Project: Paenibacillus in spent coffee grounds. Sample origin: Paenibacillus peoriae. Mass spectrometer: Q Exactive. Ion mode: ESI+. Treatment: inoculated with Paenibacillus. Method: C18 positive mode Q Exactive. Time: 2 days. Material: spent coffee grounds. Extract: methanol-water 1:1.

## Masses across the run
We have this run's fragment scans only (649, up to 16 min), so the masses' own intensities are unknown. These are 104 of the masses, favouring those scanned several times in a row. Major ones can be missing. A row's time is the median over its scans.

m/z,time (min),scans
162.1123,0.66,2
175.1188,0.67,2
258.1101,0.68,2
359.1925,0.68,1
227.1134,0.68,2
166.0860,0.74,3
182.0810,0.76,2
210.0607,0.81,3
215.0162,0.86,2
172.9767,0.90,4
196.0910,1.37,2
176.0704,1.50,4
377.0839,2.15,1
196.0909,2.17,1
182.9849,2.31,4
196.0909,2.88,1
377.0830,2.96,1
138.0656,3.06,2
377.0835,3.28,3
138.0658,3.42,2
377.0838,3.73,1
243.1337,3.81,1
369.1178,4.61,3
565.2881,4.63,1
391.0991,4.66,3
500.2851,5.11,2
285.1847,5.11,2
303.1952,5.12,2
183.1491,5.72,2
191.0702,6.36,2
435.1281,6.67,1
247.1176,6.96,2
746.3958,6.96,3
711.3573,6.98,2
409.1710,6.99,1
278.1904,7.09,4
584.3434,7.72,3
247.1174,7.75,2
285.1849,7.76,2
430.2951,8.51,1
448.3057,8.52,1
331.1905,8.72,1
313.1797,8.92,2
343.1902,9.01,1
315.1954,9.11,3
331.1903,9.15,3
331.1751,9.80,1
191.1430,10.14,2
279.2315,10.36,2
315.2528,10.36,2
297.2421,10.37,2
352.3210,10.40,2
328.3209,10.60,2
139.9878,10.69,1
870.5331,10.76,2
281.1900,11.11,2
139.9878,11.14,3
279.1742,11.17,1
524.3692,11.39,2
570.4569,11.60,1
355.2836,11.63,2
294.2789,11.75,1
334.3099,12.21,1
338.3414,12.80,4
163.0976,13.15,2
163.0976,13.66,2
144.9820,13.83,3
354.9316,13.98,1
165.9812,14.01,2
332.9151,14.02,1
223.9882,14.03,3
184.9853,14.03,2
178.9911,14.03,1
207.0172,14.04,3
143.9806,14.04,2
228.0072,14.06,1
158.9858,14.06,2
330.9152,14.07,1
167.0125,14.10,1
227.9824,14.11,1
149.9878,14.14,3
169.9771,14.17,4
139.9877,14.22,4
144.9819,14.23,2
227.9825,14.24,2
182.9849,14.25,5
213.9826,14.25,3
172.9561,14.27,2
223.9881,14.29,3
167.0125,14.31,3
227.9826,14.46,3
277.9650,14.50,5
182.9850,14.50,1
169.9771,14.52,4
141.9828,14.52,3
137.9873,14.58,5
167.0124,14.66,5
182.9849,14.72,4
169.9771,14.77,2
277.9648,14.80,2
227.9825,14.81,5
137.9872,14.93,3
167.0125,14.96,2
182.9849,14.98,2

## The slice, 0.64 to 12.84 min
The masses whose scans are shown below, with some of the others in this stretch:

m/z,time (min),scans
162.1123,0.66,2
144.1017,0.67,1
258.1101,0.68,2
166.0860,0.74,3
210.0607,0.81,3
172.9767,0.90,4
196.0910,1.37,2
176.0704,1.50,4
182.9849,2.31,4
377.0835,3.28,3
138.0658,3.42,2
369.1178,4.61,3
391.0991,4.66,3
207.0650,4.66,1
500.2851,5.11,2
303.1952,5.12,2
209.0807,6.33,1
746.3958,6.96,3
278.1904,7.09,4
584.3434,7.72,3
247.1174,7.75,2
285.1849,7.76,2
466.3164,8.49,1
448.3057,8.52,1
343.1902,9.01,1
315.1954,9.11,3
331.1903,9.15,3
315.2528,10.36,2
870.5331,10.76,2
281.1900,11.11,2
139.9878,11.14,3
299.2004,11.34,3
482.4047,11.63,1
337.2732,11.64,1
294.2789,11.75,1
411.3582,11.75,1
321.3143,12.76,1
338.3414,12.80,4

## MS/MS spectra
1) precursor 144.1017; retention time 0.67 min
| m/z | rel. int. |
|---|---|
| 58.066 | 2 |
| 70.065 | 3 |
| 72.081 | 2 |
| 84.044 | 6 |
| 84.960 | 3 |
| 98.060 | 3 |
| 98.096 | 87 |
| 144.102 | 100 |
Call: The ion is C7H14NO2+.
Annotated peaks:
- 84.044 C4H6NO+ (loss of C3H8O)
- 98.096 C6H12N+ (loss of CH2O2)
- 144.102 precursor

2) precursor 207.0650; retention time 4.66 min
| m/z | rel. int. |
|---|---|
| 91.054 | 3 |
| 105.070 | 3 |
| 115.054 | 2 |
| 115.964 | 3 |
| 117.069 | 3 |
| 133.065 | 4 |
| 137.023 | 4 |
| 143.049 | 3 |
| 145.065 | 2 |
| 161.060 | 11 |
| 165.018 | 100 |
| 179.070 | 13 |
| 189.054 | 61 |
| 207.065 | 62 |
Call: The ion is C11H11O4+.
Annotated peaks:
- 161.060 C10H9O2+ (loss of CH2O2)
- 165.018 C8H5O4+ (loss of C3H6)
- 179.070 C10H11O3+ (loss of CO)
- 189.054 C11H9O3+ (loss of H2O)
- 207.065 precursor

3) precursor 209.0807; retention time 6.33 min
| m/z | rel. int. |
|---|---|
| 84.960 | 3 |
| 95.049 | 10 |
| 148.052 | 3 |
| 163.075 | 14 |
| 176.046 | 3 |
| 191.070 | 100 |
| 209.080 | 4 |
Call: Ion C11H13O4+, likely [M+H]+ of C11H12O4; structure open.
Annotated peaks:
- 95.049 C6H7O+
- 163.075 C10H11O2+ (loss of CH2O2)
- 191.070 C11H11O3+ (loss of H2O)
- 209.080 precursor

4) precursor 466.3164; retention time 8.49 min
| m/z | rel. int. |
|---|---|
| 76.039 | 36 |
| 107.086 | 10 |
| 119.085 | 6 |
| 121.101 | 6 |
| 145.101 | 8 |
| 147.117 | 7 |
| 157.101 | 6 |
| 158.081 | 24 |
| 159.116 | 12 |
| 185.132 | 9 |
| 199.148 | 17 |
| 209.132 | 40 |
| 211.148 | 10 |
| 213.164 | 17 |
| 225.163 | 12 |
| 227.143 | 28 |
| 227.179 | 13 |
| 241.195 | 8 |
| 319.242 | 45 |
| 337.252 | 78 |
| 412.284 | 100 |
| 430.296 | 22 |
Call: Neutral formula C26H43NO6 ([M+H]+); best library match glycocholic acid, SMILES CC(CCC(=O)NCC(=O)O)C1CCC2C3C(O)CC4CC(O)CCC4(C)C3CC(O)C12C. Isomers are not excluded.
Annotated peaks:
- 76.039 C2H6NO2+
- 107.086 C8H11+
- 119.085 C9H11+
- 121.101 C9H13+
- 145.101 C11H13+
- 147.117 C11H15+
- 157.101 C12H13+
- 158.081 C7H12NO3+
- 159.116 C12H15+
- 185.132 C14H17+
- 199.148 C15H19+
- 209.132 C16H17+
- 211.148 C16H19+
- 213.164 C16H21+
- 225.163 C17H21+
- 227.143 C16H19O+
- 227.179 C17H23+
- 241.195 C18H25+
- 319.242 C24H31+
- 337.252 C24H33O+
- 412.284 C26H38NO3+ (loss of 3 H2O)
- 430.296 C26H40NO4+ (loss of 2 H2O)

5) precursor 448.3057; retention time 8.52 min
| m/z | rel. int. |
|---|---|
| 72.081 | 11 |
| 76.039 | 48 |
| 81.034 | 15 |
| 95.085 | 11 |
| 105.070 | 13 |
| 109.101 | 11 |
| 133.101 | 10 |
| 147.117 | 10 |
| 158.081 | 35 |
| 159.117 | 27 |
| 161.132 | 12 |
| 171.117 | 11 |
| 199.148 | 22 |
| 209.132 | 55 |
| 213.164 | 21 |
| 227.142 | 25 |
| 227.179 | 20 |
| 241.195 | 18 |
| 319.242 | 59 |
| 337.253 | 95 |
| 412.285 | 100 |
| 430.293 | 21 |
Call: Elutes with scan 4, and the two masses fit one molecule, C26H43NO6, as [M+H]+ there and [M+H-H2O]+ here. So this ion is probably C26H42NO5+.
Annotated peaks:
- 72.081 C4H10N+
- 76.039 C2H6NO2+
- 81.034 C5H5O+
- 95.085 C7H11+
- 105.070 C8H9+
- 109.101 C8H13+
- 133.101 C10H13+
- 147.117 C11H15+
- 158.081 C7H12NO3+
- 159.117 C12H15+
- 161.132 C12H17+
- 171.117 C13H15+
- 199.148 C15H19+
- 209.132 C16H17+
- 213.164 C16H21+
- 227.142 C16H19O+
- 227.179 C17H23+
- 241.195 C18H25+
- 319.242 C24H31+
- 337.253 C24H33O+
- 412.285 C26H38NO3+ (loss of 2 H2O)

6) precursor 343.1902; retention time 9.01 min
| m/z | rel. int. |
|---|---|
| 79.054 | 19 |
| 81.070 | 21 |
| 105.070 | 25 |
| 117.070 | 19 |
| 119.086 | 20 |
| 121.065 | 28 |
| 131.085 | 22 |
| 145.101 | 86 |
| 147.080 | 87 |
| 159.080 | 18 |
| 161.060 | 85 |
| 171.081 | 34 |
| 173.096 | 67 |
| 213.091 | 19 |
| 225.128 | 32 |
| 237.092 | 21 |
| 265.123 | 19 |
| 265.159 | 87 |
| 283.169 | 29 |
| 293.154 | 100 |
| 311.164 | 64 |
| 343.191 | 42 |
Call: Best ion formula, uncertain: C21H27O4+.
Annotated peaks:
- 79.054 C6H7+
- 81.070 C6H9+
- 105.070 C8H9+
- 117.070 C9H9+
- 119.086 C9H11+
- 121.065 C8H9O+
- 131.085 C10H11+
- 145.101 C11H13+
- 147.080 C10H11O+
- 159.080 C11H11O+
- 161.060 C10H9O2+
- 171.081 C12H11O+
- 173.096 C12H13O+
- 213.091 C14H13O2+
- 225.128 C16H17O+
- 265.123 C18H17O2+
- 265.159 C19H21O+ (loss of C2H6O3)
- 283.169 C19H23O2+ (loss of C2H4O2)
- 293.154 C20H21O2+
- 311.164 C20H23O3+ (loss of CH4O)
- 343.191 precursor

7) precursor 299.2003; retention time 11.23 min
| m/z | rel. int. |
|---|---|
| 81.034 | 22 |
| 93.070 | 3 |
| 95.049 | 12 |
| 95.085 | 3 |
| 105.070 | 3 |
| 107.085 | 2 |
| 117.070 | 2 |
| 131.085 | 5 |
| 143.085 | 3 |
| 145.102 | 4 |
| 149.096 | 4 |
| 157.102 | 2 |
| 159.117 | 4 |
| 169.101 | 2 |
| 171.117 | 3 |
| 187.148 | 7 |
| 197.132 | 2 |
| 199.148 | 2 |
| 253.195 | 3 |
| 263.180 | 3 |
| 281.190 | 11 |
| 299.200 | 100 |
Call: The ion is C20H27O2+.
Annotated peaks:
- 81.034 C5H5O+
- 93.070 C7H9+
- 95.049 C6H7O+
- 95.085 C7H11+
- 105.070 C8H9+
- 107.085 C8H11+
- 117.070 C9H9+
- 131.085 C10H11+
- 143.085 C11H11+
- 145.102 C11H13+
- 149.096 C10H13O+
- 157.102 C12H13+
- 159.117 C12H15+
- 169.101 C13H13+
- 171.117 C13H15+
- 187.148 C14H19+
- 197.132 C15H17+
- 199.148 C15H19+
- 253.195 C19H25+ (loss of CH2O2)
- 263.180 C20H23+ (loss of 2 H2O)
- 281.190 C20H25O+ (loss of H2O)
- 299.200 precursor

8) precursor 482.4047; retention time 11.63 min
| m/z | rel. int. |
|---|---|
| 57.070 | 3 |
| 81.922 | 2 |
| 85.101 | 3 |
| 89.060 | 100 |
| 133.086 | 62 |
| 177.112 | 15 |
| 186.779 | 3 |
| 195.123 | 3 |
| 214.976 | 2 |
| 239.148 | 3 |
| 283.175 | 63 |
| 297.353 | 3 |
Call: Ion C25H56NO7+, likely [M+NH4]+ of C25H52O7; structure open. Class: Organooxygen compounds.
Annotated peaks:
- 283.175 C12H27O7+
Structure candidates for C25H52O7 [M+NH4]+, most likely first:
- CCCCCCCCCCCCCOCCOCCOCCOCCOCCOCCO, p=0.28
- CCCCCCCCCCCC(C)OCCOCCOCCOCCOCCOCCO (in silico), p=0.06
- none of these, p=0.66

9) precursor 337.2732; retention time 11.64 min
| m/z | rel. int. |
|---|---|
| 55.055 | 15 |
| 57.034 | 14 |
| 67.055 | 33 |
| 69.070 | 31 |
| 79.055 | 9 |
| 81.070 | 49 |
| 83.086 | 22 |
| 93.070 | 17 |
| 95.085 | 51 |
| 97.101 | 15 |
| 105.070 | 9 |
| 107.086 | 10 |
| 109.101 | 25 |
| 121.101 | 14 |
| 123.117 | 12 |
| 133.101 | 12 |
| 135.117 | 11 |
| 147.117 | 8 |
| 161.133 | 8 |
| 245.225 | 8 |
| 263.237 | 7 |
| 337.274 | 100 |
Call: The ion is C21H37O3+.
Annotated peaks:
- 55.055 C4H7+
- 57.034 C3H5O+
- 67.055 C5H7+
- 69.070 C5H9+
- 79.055 C6H7+
- 81.070 C6H9+
- 83.086 C6H11+
- 93.070 C7H9+
- 95.085 C7H11+
- 97.101 C7H13+
- 105.070 C8H9+
- 107.086 C8H11+
- 109.101 C8H13+
- 121.101 C9H13+
- 123.117 C9H15+
- 133.101 C10H13+
- 135.117 C10H15+
- 147.117 C11H15+
- 161.133 C12H17+
- 245.225 C18H29+ (loss of C3H8O3)
- 263.237 C18H31O+ (loss of C3H6O2)
- 337.274 precursor

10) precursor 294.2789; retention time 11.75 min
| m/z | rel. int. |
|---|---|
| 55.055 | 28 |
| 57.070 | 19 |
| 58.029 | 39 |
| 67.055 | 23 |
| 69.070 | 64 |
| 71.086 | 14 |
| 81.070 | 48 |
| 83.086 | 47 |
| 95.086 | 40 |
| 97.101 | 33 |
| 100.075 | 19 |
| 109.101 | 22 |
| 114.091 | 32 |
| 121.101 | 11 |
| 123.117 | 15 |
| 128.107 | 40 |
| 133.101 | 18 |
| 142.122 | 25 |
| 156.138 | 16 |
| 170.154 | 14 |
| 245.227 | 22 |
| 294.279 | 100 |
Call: The ion is C19H36NO+.
Annotated peaks:
- 55.055 C4H7+
- 57.070 C4H9+
- 58.029 C2H4NO+
- 67.055 C5H7+
- 69.070 C5H9+
- 71.086 C5H11+
- 81.070 C6H9+
- 83.086 C6H11+
- 95.086 C7H11+
- 97.101 C7H13+
- 100.075 C5H10NO+
- 109.101 C8H13+
- 114.091 C6H12NO+
- 121.101 C9H13+
- 123.117 C9H15+
- 128.107 C7H14NO+
- 133.101 C10H13+
- 142.122 C8H16NO+
- 156.138 C9H18NO+
- 170.154 C10H20NO+
- 245.227 C18H29+
- 294.279 precursor

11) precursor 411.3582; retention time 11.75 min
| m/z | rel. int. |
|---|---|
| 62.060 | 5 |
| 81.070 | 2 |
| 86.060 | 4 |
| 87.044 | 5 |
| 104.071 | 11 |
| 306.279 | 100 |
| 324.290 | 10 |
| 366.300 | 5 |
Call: Ion C24H47N2O3+; neutral C24H46N2O3, RDBE 3; structure open.
Annotated peaks:
- 62.060 C2H8NO+
- 87.044 C4H7O2+
- 104.071 C4H10NO2+
- 306.279 C20H36NO+
- 324.290 C20H38NO2+ (loss of C4H9NO)
- 366.300 C22H40NO3+ (loss of C2H7N)

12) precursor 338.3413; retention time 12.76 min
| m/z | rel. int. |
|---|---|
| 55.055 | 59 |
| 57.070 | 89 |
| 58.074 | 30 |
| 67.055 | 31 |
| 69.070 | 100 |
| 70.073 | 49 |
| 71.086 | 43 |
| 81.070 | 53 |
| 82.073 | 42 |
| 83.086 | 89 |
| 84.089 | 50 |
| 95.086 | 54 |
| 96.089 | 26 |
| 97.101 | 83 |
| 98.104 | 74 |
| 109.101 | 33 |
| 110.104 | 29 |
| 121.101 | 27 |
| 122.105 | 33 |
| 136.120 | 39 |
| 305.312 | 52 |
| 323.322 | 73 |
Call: The ion is C22H44NO+. May be an in-source fragment.
Annotated peaks:
- 55.055 C4H7+
- 57.070 C4H9+
- 67.055 C5H7+
- 69.070 C5H9+
- 71.086 C5H11+
- 81.070 C6H9+
- 83.086 C6H11+
- 95.086 C7H11+
- 97.101 C7H13+
- 109.101 C8H13+
- 121.101 C9H13+

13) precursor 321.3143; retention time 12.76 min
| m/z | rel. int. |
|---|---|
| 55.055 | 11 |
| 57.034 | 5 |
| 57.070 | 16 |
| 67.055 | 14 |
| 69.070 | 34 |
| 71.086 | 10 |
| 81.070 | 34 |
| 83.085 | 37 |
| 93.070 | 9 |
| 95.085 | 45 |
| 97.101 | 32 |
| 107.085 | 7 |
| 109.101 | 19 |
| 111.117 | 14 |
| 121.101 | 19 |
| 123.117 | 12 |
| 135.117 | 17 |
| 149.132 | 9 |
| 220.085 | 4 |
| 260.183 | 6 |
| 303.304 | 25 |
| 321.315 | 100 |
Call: The ion is C22H41O+. Class: Fatty Acyls. May be an in-source fragment.
Annotated peaks:
- 55.055 C4H7+
- 57.034 C3H5O+
- 57.070 C4H9+
- 67.055 C5H7+
- 69.070 C5H9+
- 71.086 C5H11+
- 81.070 C6H9+
- 83.085 C6H11+
- 93.070 C7H9+
- 95.085 C7H11+
- 97.101 C7H13+
- 107.085 C8H11+
- 109.101 C8H13+
- 111.117 C8H15+
- 121.101 C9H13+
- 123.117 C9H15+
- 135.117 C10H15+
- 149.132 C11H17+
- 303.304 C22H39+ (loss of H2O)
- 321.315 precursor

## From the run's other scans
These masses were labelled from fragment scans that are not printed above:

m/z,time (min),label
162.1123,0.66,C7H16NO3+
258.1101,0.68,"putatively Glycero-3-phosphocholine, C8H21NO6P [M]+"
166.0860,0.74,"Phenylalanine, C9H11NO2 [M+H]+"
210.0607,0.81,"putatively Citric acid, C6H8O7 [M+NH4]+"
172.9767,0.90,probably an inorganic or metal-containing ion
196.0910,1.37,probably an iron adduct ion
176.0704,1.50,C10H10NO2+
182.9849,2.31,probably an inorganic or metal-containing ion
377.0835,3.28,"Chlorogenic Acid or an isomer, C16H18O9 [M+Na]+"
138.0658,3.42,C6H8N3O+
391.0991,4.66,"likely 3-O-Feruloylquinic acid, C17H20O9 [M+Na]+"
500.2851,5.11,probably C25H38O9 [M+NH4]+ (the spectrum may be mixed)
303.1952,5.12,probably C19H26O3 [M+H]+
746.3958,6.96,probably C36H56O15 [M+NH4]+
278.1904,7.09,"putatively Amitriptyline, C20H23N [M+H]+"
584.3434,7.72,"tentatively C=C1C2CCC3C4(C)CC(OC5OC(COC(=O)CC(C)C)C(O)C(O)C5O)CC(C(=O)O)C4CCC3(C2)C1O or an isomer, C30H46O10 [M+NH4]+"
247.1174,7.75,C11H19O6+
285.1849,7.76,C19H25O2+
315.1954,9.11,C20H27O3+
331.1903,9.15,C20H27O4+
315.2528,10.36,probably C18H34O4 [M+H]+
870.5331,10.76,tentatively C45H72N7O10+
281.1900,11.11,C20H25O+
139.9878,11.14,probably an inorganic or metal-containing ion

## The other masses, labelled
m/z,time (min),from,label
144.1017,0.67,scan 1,C7H14NO2+
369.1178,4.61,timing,probably [M+H]+ of the molecule that gives 391.0991 (likely 3-O-Feruloylquinic acid)
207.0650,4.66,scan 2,C11H11O4+
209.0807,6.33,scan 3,probably C11H12O4 [M+H]+
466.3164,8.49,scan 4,"putatively glycocholic acid, C26H43NO6 [M+H]+"
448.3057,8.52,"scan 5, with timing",probably [M+H-H2O]+ of the molecule that gives 466.3164 (putatively glycocholic acid)
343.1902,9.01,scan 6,tentatively C21H27O4+
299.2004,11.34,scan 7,C20H27O2+
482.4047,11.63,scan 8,probably C25H52O7 [M+NH4]+
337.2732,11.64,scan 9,C21H37O3+
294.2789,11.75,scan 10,C19H36NO+
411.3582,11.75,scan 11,C24H47N2O3+
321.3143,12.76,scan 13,C22H41O+
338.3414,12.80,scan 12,C22H44NO+

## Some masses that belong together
- At 4.66 min, 2 masses probably come from one molecule, likely 3-O-Feruloylquinic acid (C17H20O9): 391.0991 [M+Na]+ and 369.1178 [M+H]+.
- At 8.49 min, 2 masses probably come from one molecule, putatively glycocholic acid (C26H43NO6): 466.3164 [M+H]+ and 448.3057 [M+H-H2O]+.